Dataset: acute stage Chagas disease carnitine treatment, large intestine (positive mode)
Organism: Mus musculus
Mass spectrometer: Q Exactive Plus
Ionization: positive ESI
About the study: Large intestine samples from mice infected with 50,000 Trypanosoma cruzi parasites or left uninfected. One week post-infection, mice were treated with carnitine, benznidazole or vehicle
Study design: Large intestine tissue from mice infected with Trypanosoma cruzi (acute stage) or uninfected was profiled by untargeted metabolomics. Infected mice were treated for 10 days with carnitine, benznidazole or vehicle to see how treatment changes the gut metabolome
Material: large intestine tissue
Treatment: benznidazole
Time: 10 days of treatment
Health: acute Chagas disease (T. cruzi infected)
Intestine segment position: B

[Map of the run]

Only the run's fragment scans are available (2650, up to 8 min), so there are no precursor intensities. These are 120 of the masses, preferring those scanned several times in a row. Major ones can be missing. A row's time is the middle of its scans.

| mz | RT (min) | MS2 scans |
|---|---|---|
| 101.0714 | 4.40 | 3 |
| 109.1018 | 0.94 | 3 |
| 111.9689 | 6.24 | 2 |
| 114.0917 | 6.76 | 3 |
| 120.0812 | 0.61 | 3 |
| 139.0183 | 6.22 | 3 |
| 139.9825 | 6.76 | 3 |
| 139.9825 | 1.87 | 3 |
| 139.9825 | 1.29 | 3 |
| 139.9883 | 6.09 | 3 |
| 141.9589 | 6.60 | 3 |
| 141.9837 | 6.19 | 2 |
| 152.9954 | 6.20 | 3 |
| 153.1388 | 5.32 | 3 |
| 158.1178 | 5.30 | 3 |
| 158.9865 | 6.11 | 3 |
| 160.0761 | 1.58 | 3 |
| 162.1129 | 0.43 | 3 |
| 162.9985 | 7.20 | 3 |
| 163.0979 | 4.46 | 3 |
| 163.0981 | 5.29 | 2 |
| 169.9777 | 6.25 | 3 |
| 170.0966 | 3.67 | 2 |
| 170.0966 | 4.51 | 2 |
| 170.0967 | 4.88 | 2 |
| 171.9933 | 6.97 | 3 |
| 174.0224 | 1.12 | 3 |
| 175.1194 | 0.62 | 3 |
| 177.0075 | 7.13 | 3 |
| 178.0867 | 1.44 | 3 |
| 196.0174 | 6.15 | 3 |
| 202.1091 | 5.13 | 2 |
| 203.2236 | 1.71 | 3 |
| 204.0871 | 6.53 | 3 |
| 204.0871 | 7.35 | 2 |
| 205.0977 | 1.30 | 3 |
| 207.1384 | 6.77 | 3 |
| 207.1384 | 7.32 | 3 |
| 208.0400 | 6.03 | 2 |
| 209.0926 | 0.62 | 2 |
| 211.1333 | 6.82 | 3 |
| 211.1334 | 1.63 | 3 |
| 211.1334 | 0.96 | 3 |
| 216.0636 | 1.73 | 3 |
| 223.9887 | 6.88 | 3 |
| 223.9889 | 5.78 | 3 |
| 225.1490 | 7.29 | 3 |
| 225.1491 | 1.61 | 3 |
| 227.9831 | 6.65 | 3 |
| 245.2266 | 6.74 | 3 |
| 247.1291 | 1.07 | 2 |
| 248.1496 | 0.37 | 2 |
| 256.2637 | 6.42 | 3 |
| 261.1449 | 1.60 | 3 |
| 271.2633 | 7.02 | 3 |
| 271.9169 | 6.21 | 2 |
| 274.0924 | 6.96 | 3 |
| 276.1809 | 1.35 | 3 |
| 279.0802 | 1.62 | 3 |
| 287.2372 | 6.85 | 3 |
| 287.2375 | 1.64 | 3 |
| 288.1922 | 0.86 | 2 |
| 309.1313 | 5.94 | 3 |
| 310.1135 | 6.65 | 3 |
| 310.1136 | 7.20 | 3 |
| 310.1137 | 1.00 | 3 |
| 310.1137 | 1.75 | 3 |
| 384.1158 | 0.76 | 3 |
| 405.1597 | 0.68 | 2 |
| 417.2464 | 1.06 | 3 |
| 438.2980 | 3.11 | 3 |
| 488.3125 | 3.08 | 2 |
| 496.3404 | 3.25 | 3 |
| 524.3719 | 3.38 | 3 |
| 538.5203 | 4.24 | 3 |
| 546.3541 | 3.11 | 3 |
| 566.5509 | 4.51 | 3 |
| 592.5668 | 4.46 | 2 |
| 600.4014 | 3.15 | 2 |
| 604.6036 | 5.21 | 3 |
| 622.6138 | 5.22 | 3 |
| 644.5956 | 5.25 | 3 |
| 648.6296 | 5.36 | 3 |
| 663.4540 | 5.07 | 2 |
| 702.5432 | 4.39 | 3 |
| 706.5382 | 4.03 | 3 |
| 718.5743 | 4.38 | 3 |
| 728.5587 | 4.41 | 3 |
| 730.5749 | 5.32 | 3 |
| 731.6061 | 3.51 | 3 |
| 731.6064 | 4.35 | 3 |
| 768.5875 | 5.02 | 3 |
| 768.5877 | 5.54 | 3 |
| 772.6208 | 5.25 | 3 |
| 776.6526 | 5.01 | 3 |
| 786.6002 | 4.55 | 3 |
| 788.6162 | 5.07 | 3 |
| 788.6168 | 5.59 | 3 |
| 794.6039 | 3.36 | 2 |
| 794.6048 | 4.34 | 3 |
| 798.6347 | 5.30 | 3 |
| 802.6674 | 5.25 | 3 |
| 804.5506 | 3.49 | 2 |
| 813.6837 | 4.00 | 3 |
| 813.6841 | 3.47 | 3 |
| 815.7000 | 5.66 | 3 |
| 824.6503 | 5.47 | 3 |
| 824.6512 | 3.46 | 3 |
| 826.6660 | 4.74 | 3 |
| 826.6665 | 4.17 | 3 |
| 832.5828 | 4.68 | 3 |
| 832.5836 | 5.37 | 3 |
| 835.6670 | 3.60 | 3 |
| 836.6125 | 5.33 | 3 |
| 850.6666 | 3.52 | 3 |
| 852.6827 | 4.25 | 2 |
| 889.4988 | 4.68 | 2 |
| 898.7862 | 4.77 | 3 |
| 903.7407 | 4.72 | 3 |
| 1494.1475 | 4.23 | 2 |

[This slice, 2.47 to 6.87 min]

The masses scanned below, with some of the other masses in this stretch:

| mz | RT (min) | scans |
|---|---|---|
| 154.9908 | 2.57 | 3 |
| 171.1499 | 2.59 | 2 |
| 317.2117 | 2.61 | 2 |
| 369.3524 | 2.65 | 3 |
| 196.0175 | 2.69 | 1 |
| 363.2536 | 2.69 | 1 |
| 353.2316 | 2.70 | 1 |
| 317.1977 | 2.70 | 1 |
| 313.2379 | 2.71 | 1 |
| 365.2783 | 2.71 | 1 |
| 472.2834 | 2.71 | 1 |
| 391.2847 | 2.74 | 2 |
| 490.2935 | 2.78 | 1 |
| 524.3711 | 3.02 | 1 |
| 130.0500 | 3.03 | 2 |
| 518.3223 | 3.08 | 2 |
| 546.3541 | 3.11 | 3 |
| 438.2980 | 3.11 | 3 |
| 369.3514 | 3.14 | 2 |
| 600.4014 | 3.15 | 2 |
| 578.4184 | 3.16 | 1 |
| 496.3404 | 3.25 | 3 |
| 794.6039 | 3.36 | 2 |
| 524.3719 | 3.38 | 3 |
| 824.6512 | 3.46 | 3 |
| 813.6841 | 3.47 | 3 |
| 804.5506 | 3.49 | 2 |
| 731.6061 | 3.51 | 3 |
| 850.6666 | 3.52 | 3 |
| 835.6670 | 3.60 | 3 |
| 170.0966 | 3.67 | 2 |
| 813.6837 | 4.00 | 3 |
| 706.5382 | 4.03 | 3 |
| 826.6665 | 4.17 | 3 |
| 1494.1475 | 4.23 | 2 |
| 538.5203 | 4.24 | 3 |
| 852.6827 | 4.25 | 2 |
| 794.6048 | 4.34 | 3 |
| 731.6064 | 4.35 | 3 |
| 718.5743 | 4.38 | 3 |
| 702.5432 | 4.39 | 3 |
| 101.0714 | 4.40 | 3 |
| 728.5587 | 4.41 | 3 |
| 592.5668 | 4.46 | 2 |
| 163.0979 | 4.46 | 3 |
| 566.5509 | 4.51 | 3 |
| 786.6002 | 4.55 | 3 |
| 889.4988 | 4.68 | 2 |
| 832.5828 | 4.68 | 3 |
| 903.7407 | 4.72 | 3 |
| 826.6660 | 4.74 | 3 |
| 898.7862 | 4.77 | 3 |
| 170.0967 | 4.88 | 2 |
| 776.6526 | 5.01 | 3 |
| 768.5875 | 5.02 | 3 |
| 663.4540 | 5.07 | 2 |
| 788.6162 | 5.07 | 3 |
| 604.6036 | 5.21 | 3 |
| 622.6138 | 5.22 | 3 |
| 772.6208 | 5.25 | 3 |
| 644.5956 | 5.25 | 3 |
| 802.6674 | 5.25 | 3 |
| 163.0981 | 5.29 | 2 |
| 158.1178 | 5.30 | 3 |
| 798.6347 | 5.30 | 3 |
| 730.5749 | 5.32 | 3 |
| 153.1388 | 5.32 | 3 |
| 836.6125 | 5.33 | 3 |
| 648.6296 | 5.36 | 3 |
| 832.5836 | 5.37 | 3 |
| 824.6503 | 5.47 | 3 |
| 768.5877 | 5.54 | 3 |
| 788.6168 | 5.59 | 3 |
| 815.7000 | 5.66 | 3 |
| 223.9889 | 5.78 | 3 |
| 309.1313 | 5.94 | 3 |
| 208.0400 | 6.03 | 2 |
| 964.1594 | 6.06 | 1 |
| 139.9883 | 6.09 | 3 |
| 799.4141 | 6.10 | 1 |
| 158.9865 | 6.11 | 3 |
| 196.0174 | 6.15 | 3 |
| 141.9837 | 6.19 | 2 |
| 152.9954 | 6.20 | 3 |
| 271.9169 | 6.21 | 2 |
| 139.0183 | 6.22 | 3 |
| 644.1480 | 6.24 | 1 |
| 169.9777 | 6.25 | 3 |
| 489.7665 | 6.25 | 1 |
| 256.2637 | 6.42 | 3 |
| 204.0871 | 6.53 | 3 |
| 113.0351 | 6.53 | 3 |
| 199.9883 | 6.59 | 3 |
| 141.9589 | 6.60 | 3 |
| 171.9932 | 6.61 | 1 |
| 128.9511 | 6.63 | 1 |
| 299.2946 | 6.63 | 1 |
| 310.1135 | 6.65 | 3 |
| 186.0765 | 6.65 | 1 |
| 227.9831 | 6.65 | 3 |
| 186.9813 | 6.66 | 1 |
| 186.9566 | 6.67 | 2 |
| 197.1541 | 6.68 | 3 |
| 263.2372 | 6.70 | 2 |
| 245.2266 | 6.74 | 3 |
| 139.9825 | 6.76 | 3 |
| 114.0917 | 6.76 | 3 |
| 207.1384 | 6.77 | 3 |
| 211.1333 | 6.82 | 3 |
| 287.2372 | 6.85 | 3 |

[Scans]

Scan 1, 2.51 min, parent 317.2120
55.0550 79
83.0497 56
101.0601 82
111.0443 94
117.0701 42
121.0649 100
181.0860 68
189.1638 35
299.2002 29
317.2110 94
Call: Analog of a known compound (CCC=CCC(O)C=CC1C(O)CC2OC(=CCCCC(=O)O)CC21); mass difference -34.0055, -H2O2. 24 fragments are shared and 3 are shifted. Ion C20H29O3+, neutral C20H28O3. The link is tentative.
Peaks:
317.2110: C20H29O3+ precursor
299.2002: C20H27O2+ loss of H2O
181.0860: C10H13O3+
121.0649: C8H9O+
117.0701: C9H9+
111.0443: C6H7O2+
101.0601: C5H9O2+
83.0497: C5H7O+
55.0550: C4H7+

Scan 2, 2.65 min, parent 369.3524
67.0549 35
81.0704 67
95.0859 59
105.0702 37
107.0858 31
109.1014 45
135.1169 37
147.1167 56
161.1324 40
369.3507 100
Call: Formula only (level 4): ion C27H45+; adduct uncertain.
Peaks:
369.3507: C27H45+ precursor
161.1324: C12H17+
147.1167: C11H15+
135.1169: C10H15+
109.1014: C8H13+
107.0858: C8H11+
105.0702: C8H9+
95.0859: C7H11+
81.0704: C6H9+
67.0549: C5H7+

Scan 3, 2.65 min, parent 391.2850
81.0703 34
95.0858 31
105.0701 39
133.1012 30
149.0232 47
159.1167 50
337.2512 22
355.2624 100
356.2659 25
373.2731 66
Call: C24H39O4+; most likely C24H38O4 as [M+H]+. No structure assigned. Class: Steroids and steroid derivatives.
Peaks:
373.2731: C24H37O3+ loss of H2O
355.2624: C24H35O2+ loss of 2 H2O
159.1167: C12H15+
149.0232: C8H5O3+
133.1012: C10H13+
105.0701: C8H9+
95.0858: C7H11+
81.0703: C6H9+
Chance of each structure for C24H38O4 [M+H]+:
0.09 CC(CCC(=O)O)C1CCC2C3CC(=O)C4CC(O)CCC4(C)C3CCC12C
0.05 3beta,7beta-Dihydroxychol-5-en-24-oic Acid, CC(CCC(=O)O)C1CCC2C3C(O)C=C4CC(O)CCC4(C)C3CCC12C
0.86 none of these

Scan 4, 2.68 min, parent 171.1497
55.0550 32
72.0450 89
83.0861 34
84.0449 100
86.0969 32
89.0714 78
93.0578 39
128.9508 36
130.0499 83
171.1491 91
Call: Best ion formula, uncertain: C9H19N2O+.
Peaks:
171.1491: C9H19N2O+ precursor
93.0578: C6H7N+•
89.0714: C3H9N2O+ loss of C6H10
86.0969: C5H12N+ loss of C4H7NO
84.0449: C4H6NO+ loss of C5H13N
83.0861: C6H11+ loss of C3H8N2O
72.0450: C3H6NO+ loss of C6H13N
55.0550: C4H7+

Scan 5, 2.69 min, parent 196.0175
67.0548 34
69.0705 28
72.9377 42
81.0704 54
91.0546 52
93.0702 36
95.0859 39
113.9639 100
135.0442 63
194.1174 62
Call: Likely inorganic or metal-containing ion. A better scan would help confirm this.

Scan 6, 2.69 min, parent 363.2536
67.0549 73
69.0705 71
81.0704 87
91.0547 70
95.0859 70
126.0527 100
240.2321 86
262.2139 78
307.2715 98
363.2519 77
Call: Small ions: 95.0859 C7H11+, 91.0547 C7H7+, 81.0704 C6H9+, 69.0705 C5H9+, 67.0549 C5H7+. Commonly read as 91.0547 (benzyl or tropylium), though other structures fit.

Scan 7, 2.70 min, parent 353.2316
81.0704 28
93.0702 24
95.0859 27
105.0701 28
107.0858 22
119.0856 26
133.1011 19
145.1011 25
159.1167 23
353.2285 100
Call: Candidate ion formulas, none certain: C20H33O5+, score 0.89. Under C20H33O5+: assigned ions: 159.1167 C12H15+, 145.1011 C11H13+, 133.1011 C10H13+, 119.0856 C9H11+, 107.0858 C8H11+, 105.0701 C8H9+, 95.0859 C7H11+, 93.0702 C7H9+, 81.0704 C6H9+.

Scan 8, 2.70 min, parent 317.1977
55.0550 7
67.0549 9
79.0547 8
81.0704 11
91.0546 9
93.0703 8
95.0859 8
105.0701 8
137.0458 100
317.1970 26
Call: Candidate ion formulas, none certain: C17H25N4O2+, score 0.26. Small ions: 105.0701 C8H9+, 95.0859 C7H11+, 93.0703 C7H9+, 91.0546 C7H7+, 81.0704 C6H9+, 79.0547 C6H7+, 67.0549 C5H7+, 55.0550 C4H7+.

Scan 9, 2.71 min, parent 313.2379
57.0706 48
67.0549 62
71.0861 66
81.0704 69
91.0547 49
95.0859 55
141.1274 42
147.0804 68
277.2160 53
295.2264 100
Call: Small ions: 95.0859 C7H11+, 91.0547 C7H7+, 81.0704 C6H9+, 71.0861 C5H11+, 67.0549 C5H7+, 57.0706 C4H9+. Commonly read as 91.0547 (benzyl or tropylium), though other structures fit.

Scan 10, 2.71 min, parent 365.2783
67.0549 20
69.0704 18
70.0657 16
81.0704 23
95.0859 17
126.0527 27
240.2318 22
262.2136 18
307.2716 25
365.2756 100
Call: Small ions: 95.0859 C7H11+, 81.0704 C6H9+, 70.0657 C4H8N+, 69.0704 C5H9+, 67.0549 C5H7+. Commonly read as 70.0657 (proline immonium), though other structures fit.

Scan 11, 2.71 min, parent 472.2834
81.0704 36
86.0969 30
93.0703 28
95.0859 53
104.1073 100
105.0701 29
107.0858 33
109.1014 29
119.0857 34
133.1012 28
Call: Best ion formula, uncertain: C24H43NO6P+. Another ion of the same compound would help confirm this.
Peaks:
133.1012: C10H13+
119.0857: C9H11+
109.1014: C8H13+
107.0858: C8H11+
105.0701: C8H9+
104.1073: C5H14NO+
95.0859: C7H11+
93.0703: C7H9+
86.0969: C5H12N+
81.0704: C6H9+

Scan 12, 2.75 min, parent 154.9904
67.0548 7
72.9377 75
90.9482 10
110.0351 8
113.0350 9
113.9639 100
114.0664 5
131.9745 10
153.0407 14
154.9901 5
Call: Reads as iron adduct ion (FeC4H7N2O+).

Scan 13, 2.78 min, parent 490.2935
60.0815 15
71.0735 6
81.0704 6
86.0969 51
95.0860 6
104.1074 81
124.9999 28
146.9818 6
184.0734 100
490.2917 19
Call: Probably LPC 16:3, C24H44NO7P, as [M+H]+.
Peaks:
490.2917: C24H45NO7P+ precursor
184.0734: C5H15NO4P+
124.9999: C2H6O4P+
104.1074: C5H14NO+
95.0860: C7H11+
86.0969: C5H12N+
81.0704: C6H9+
60.0815: C3H10N+

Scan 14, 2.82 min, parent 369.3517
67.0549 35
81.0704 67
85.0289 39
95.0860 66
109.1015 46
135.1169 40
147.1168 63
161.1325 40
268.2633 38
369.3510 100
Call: Formula only (level 4): ion C27H45+; adduct uncertain.
Peaks:
369.3510: C27H45+ precursor
161.1325: C12H17+
147.1168: C11H15+
135.1169: C10H15+
109.1015: C8H13+
95.0860: C7H11+
81.0704: C6H9+
67.0549: C5H7+

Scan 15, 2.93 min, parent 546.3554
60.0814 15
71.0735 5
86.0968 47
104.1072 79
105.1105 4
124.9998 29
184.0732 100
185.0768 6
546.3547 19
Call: [M+H]+ of LPC 20:3, C28H52NO7P (rule-based lipid annotation).
Peaks:
546.3547: C28H53NO7P+ precursor
184.0732: C5H15NO4P+
124.9998: C2H6O4P+
104.1072: C5H14NO+
86.0968: C5H12N+
60.0814: C3H10N+

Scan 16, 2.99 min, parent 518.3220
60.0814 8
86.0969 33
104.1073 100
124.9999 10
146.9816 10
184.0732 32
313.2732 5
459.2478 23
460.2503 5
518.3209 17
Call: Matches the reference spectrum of LPC 16:0: C24H50NO7P, ion [M+Na]+. Compound class: lysophosphatidylcholine.
Peaks:
518.3209: C24H50NNaO7P+ precursor
459.2478: C21H41NaO7P+ loss of C3H9N
313.2732: C19H37O3+
146.9816: C2H5NaO4P+
104.1073: C5H14NO+
86.0969: C5H12N+
60.0814: C3H10N+

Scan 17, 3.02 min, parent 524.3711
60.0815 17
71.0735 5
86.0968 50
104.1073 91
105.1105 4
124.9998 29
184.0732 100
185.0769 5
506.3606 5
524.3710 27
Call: Fragments are those of a lysophosphatidylcholine. Mass fits LPC 18:0, C26H54NO7P, as [M+H]+.
Peaks:
524.3710: C26H55NO7P+ precursor
506.3606: C26H53NO6P+ loss of H2O
184.0732: C5H15NO4P+
124.9998: C2H6O4P+
104.1073: C5H14NO+
86.0968: C5H12N+
60.0815: C3H10N+

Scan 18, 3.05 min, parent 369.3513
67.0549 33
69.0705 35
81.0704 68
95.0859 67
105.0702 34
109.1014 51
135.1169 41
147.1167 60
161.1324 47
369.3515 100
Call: Composition C27H45+; not identified further. Class: Steroids and steroid derivatives.
Peaks:
369.3515: C27H45+ precursor
161.1324: C12H17+
147.1167: C11H15+
135.1169: C10H15+
109.1014: C8H13+
105.0702: C8H9+
95.0859: C7H11+
81.0704: C6H9+
69.0705: C5H9+
67.0549: C5H7+

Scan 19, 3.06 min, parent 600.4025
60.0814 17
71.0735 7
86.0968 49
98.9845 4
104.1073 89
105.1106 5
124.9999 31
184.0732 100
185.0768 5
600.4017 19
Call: Lipid: LPC 24:4 (C32H58NO7P, [M+H]+).
Peaks:
600.4017: C32H59NO7P+ precursor
184.0732: C5H15NO4P+
124.9999: C2H6O4P+
104.1073: C5H14NO+
98.9845: H4O4P+
86.0968: C5H12N+
60.0814: C3H10N+

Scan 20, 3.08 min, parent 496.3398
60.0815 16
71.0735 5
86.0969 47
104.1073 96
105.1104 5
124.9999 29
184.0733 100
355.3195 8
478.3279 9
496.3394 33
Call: Composition C24H51NO7P+; not identified further. Class: Glycerophospholipids.
Peaks:
496.3394: C24H51NO7P+ precursor
184.0733: C5H15NO4P+
124.9999: C2H6O4P+
104.1073: C5H14NO+
86.0969: C5H12N+
60.0815: C3H10N+

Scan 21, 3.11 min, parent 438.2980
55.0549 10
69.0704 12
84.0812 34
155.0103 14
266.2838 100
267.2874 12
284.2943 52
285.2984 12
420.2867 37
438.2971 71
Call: Tentative: LPE O-16:1 (C21H44NO6P, [M+H]+). (ether lysophosphatidylethanolamine).
Peaks:
438.2971: C21H45NO6P+ precursor
420.2867: C21H43NO5P+ loss of H2O
284.2943: C18H38NO+
266.2838: C18H36N+
155.0103: C3H8O5P+
84.0812: C5H10N+

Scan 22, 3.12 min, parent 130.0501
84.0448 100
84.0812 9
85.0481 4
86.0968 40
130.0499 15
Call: Composition C5H8NO3+; not identified further. Class: Carboxylic acids and derivatives. Possibly formed in the source.
Peaks:
130.0499: C5H8NO3+ precursor
84.0448: C4H6NO+ loss of CH2O2

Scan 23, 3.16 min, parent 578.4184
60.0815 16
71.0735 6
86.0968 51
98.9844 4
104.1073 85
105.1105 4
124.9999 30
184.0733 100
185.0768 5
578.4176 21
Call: Lipid: LPC 22:1 (C30H60NO7P, [M+H]+).
Peaks:
578.4176: C30H61NO7P+ precursor
184.0733: C5H15NO4P+
124.9999: C2H6O4P+
104.1073: C5H14NO+
98.9844: H4O4P+
86.0968: C5H12N+
60.0815: C3H10N+

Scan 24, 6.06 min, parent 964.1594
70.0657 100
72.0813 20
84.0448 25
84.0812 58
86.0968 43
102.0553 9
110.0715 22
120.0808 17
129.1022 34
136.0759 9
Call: Small ions: 120.0808 C8H10N+, 110.0715 C5H8N3+, 102.0553 C4H8NO2+, 86.0968 C5H12N+, 84.0812 C5H10N+, 84.0448 C4H6NO+, 72.0813 C4H10N+, 70.0657 C4H8N+. Commonly read as 120.0808 (phenylalanine immonium), 110.0715 (histidine immonium), 86.0968 (leucine or isoleucine immonium), though other structures fit.

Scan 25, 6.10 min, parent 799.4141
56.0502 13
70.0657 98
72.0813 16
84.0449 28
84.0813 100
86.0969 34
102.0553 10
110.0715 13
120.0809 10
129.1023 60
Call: Small ions: 120.0809 C8H10N+, 110.0715 C5H8N3+, 102.0553 C4H8NO2+, 86.0969 C5H12N+, 84.0813 C5H10N+, 84.0449 C4H6NO+, 72.0813 C4H10N+, 70.0657 C4H8N+, 56.0502 C3H6N+. Commonly read as 84.0813 (lysine or pipecolate immonium), 84.0449 (glutamate or glutamine fragment), 70.0657 (proline immonium), though other structures fit.

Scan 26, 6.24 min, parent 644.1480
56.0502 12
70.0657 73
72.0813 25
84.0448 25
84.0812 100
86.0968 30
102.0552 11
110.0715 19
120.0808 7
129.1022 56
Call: Small ions: 120.0808 C8H10N+, 110.0715 C5H8N3+, 102.0552 C4H8NO2+, 86.0968 C5H12N+, 84.0812 C5H10N+, 84.0448 C4H6NO+, 72.0813 C4H10N+, 70.0657 C4H8N+, 56.0502 C3H6N+. Commonly read as 110.0715 (histidine immonium), 86.0968 (leucine or isoleucine immonium), 84.0812 (lysine or pipecolate immonium), though other structures fit.

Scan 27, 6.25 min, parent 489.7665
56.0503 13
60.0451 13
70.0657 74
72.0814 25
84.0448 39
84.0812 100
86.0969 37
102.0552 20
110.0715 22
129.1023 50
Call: Small ions: 110.0715 C5H8N3+, 102.0552 C4H8NO2+, 86.0969 C5H12N+, 84.0812 C5H10N+, 84.0448 C4H6NO+, 72.0814 C4H10N+, 70.0657 C4H8N+, 60.0451 C2H6NO+, 56.0503 C3H6N+. Commonly read as 110.0715 (histidine immonium), 86.0969 (leucine or isoleucine immonium), 84.0812 (lysine or pipecolate immonium), though other structures fit.

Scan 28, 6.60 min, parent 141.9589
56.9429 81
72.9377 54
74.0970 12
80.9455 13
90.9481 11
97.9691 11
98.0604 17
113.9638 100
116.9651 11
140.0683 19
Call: Reads as iron adduct ion (FeC3H4NO2+).

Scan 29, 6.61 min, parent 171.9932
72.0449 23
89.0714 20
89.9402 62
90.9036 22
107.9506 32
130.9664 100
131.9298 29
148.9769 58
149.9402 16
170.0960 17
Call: Likely inorganic or metal-containing ion.

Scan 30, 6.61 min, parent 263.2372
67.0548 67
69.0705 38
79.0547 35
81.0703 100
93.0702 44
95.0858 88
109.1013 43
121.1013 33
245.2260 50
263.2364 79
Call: Composition C18H31O+; not identified further. Class: Fatty Acyls.
Peaks:
263.2364: C18H31O+ precursor
245.2260: C18H29+ loss of H2O
121.1013: C9H13+
109.1013: C8H13+
95.0858: C7H11+
93.0702: C7H9+
81.0703: C6H9+
79.0547: C6H7+
69.0705: C5H9+
67.0548: C5H7+

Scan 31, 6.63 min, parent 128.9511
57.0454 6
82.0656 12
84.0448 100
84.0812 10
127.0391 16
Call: Best ion formula, uncertain: C2H3Cl2O2+. A better scan would help confirm this. Much of the strong signal is not assigned to this ion.

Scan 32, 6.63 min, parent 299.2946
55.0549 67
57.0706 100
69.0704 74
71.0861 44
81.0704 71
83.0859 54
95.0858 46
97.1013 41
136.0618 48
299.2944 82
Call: Small ions: 97.1013 C7H13+, 95.0858 C7H11+, 83.0859 C6H11+, 81.0704 C6H9+, 71.0861 C5H11+, 69.0704 C5H9+, 57.0706 C4H9+, 55.0549 C4H7+.

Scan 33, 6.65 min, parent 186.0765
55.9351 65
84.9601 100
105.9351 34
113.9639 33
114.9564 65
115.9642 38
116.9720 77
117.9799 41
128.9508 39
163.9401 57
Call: Best ion formula, uncertain: C8H12NO4+. Another ion of the same compound would help confirm this. Much of the strong signal is not assigned to this ion.

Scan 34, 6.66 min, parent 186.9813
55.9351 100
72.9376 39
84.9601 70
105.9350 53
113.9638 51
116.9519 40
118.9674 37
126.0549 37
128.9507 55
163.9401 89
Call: Likely inorganic or metal-containing ion.

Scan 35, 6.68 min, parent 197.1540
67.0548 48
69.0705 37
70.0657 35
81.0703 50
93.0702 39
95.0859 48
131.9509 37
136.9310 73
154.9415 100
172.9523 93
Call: Small ions: 95.0859 C7H11+, 93.0702 C7H9+, 81.0703 C6H9+, 69.0705 C5H9+, 67.0548 C5H7+.

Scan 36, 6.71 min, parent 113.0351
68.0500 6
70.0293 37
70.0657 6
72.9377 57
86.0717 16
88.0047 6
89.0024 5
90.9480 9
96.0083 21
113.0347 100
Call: Composition C4H5N2O2+; not identified further. A better scan would help confirm this.

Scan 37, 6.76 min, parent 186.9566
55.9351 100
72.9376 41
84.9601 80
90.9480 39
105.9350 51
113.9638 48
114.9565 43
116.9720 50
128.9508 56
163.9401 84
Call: Likely inorganic or metal-containing ion.

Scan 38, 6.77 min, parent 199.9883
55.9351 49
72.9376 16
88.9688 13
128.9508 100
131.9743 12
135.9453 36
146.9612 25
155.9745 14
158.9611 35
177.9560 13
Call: Likely inorganic or metal-containing ion.

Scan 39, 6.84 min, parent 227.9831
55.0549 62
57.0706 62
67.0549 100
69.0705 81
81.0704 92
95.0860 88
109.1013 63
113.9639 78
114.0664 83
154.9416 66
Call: Reads as iron adduct ion (FeC6H8N2O4+). A better scan would help confirm this.

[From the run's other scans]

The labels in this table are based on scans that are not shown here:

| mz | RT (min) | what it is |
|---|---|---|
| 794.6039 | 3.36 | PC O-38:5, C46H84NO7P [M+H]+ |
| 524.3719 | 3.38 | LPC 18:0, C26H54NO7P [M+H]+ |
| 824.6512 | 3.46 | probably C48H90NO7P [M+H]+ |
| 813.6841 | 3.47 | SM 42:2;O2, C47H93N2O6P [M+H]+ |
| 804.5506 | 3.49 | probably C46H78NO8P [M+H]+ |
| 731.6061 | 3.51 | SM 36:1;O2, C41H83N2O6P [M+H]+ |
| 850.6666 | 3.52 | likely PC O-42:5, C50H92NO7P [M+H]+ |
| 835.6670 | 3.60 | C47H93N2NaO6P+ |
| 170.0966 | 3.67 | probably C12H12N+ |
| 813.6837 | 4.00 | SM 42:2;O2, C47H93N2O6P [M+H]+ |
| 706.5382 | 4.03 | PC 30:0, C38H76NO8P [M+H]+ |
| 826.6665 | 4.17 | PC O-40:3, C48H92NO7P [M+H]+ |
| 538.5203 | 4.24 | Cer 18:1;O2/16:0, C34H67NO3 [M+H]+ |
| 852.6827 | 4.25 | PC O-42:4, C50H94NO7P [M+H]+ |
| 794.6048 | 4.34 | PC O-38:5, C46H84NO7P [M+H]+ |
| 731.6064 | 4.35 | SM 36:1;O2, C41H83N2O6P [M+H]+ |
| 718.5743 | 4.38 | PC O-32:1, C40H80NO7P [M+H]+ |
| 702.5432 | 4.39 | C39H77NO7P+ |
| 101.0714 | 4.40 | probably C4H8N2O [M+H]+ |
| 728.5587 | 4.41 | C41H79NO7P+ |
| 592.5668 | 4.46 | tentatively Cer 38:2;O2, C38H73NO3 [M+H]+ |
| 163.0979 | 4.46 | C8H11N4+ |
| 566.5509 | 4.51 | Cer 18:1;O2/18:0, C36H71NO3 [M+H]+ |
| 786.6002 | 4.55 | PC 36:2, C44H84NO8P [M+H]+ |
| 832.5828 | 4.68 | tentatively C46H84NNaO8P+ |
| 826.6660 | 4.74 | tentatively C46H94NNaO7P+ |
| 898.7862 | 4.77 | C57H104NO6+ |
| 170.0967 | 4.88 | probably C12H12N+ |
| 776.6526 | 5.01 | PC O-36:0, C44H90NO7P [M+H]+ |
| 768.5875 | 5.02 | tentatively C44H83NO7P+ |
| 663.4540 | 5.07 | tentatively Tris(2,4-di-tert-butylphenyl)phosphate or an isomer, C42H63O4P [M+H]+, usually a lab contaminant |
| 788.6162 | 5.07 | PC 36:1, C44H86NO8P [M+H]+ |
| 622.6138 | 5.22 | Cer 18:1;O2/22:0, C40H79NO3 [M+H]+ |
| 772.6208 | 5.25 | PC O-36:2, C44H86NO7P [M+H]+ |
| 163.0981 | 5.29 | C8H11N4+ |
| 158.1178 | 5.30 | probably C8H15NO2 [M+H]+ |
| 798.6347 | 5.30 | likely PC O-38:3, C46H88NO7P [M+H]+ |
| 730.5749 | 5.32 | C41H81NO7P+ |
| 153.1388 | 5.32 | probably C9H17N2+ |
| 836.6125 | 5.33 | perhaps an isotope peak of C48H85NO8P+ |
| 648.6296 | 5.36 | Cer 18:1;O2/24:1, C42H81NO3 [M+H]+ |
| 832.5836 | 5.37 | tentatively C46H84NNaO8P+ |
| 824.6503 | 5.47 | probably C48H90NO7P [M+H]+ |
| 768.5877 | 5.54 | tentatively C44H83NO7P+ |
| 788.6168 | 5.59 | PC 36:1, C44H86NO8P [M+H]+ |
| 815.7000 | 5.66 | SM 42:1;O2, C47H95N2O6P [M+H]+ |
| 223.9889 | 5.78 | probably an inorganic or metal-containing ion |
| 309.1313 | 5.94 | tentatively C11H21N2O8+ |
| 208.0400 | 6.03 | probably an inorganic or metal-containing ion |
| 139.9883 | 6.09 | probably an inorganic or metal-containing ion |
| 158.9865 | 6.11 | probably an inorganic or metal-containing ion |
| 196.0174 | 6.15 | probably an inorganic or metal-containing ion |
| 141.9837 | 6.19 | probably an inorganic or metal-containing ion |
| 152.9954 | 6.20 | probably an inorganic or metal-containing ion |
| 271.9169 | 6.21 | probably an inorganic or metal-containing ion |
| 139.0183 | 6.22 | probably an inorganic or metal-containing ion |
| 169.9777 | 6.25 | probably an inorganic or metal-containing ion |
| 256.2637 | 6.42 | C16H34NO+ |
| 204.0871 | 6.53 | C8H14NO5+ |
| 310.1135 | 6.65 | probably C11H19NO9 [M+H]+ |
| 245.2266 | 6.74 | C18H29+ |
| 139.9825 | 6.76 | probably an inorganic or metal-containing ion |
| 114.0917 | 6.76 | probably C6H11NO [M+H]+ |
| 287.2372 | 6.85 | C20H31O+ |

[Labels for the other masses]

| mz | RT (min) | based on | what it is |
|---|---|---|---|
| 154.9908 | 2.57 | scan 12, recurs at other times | probably an iron adduct ion (perhaps background, or a peak's tail) |
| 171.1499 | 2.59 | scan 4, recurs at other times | tentatively C9H19N2O+ (perhaps background, or a peak's tail) |
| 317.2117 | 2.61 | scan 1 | C20H29O3+ |
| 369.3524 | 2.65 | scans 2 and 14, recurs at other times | C27H45+ (perhaps background, or a peak's tail) |
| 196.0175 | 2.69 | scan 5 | probably an inorganic or metal-containing ion |
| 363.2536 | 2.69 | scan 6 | not assigned |
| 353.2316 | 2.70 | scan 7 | not assigned |
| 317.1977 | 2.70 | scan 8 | not assigned |
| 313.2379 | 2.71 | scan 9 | not assigned |
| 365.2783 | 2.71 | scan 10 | not assigned |
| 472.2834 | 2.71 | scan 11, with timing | probably [M+H-H2O]+ of the molecule that gives 490.2935 (likely LPC 16:3) |
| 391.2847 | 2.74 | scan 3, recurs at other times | probably C24H38O4 [M+H]+ (perhaps background, or a peak's tail) |
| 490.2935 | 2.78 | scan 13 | likely LPC 16:3, C24H44NO7P [M+H]+ |
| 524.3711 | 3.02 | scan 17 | LPC 18:0, C26H54NO7P [M+H]+ |
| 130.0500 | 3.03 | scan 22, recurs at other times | C5H8NO3+ (perhaps background, or a peak's tail) |
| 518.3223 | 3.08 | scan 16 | putatively LPC 16:0, C24H50NO7P [M+Na]+ |
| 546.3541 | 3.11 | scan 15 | LPC 20:3, C28H52NO7P [M+H]+ |
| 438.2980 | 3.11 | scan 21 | tentatively LPE O-16:1 or an isomer, C21H44NO6P [M+H]+ |
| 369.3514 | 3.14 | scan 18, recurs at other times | C27H45+ (perhaps background, or a peak's tail) |
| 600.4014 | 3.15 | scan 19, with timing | LPC 24:4, C32H58NO7P [M+H]+, though it may just be [M+Na]+ of the molecule that gives 578.4184 (LPC 22:1) |
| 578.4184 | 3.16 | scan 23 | LPC 22:1, C30H60NO7P [M+H]+ |
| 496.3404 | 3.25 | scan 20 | C24H51NO7P+ |
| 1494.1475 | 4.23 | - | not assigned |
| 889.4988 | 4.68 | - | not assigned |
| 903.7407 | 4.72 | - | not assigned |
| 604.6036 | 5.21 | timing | probably [M+H-H2O]+ of the molecule that gives 622.6138 (Cer 18:1;O2/22:0) |
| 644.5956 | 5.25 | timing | probably [M+Na]+ of the molecule that gives 622.6138 (Cer 18:1;O2/22:0) |
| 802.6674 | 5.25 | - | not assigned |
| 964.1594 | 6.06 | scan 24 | not assigned |
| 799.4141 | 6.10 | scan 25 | not assigned |
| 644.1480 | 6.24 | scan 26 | not assigned |
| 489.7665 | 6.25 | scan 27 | not assigned |
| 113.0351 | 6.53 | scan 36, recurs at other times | probably C4H5N2O2+ (perhaps background, or a peak's tail) |
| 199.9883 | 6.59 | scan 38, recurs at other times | probably an inorganic or metal-containing ion (perhaps background, or a peak's tail) |
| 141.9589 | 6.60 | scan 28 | probably an iron adduct ion |
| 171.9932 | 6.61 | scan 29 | probably an inorganic or metal-containing ion |
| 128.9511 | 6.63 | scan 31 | tentatively C2H3Cl2O2+ (the spectrum may be mixed) |
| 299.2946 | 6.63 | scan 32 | not assigned |
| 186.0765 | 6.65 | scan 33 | tentatively C8H12NO4+ (the spectrum may be mixed) |
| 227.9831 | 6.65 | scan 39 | probably an iron adduct ion |
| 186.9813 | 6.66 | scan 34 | probably an inorganic or metal-containing ion |
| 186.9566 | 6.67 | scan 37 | probably an inorganic or metal-containing ion |
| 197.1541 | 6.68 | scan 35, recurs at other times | not assigned (perhaps background, or a peak's tail) |
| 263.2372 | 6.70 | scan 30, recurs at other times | C18H31O+ (perhaps background, or a peak's tail) |
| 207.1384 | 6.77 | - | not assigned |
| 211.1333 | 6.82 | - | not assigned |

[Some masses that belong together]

- At 2.78 min, 2 masses probably come from one molecule, likely LPC 16:3 (C24H44NO7P): 490.2935 [M+H]+ and 472.2834 [M+H-H2O]+.
- At 5.22 min, 3 masses probably come from one molecule, Cer 18:1;O2/22:0 (C40H79NO3): 622.6138 [M+H]+, 644.5956 [M+Na]+ and 604.6036 [M+H-H2O]+.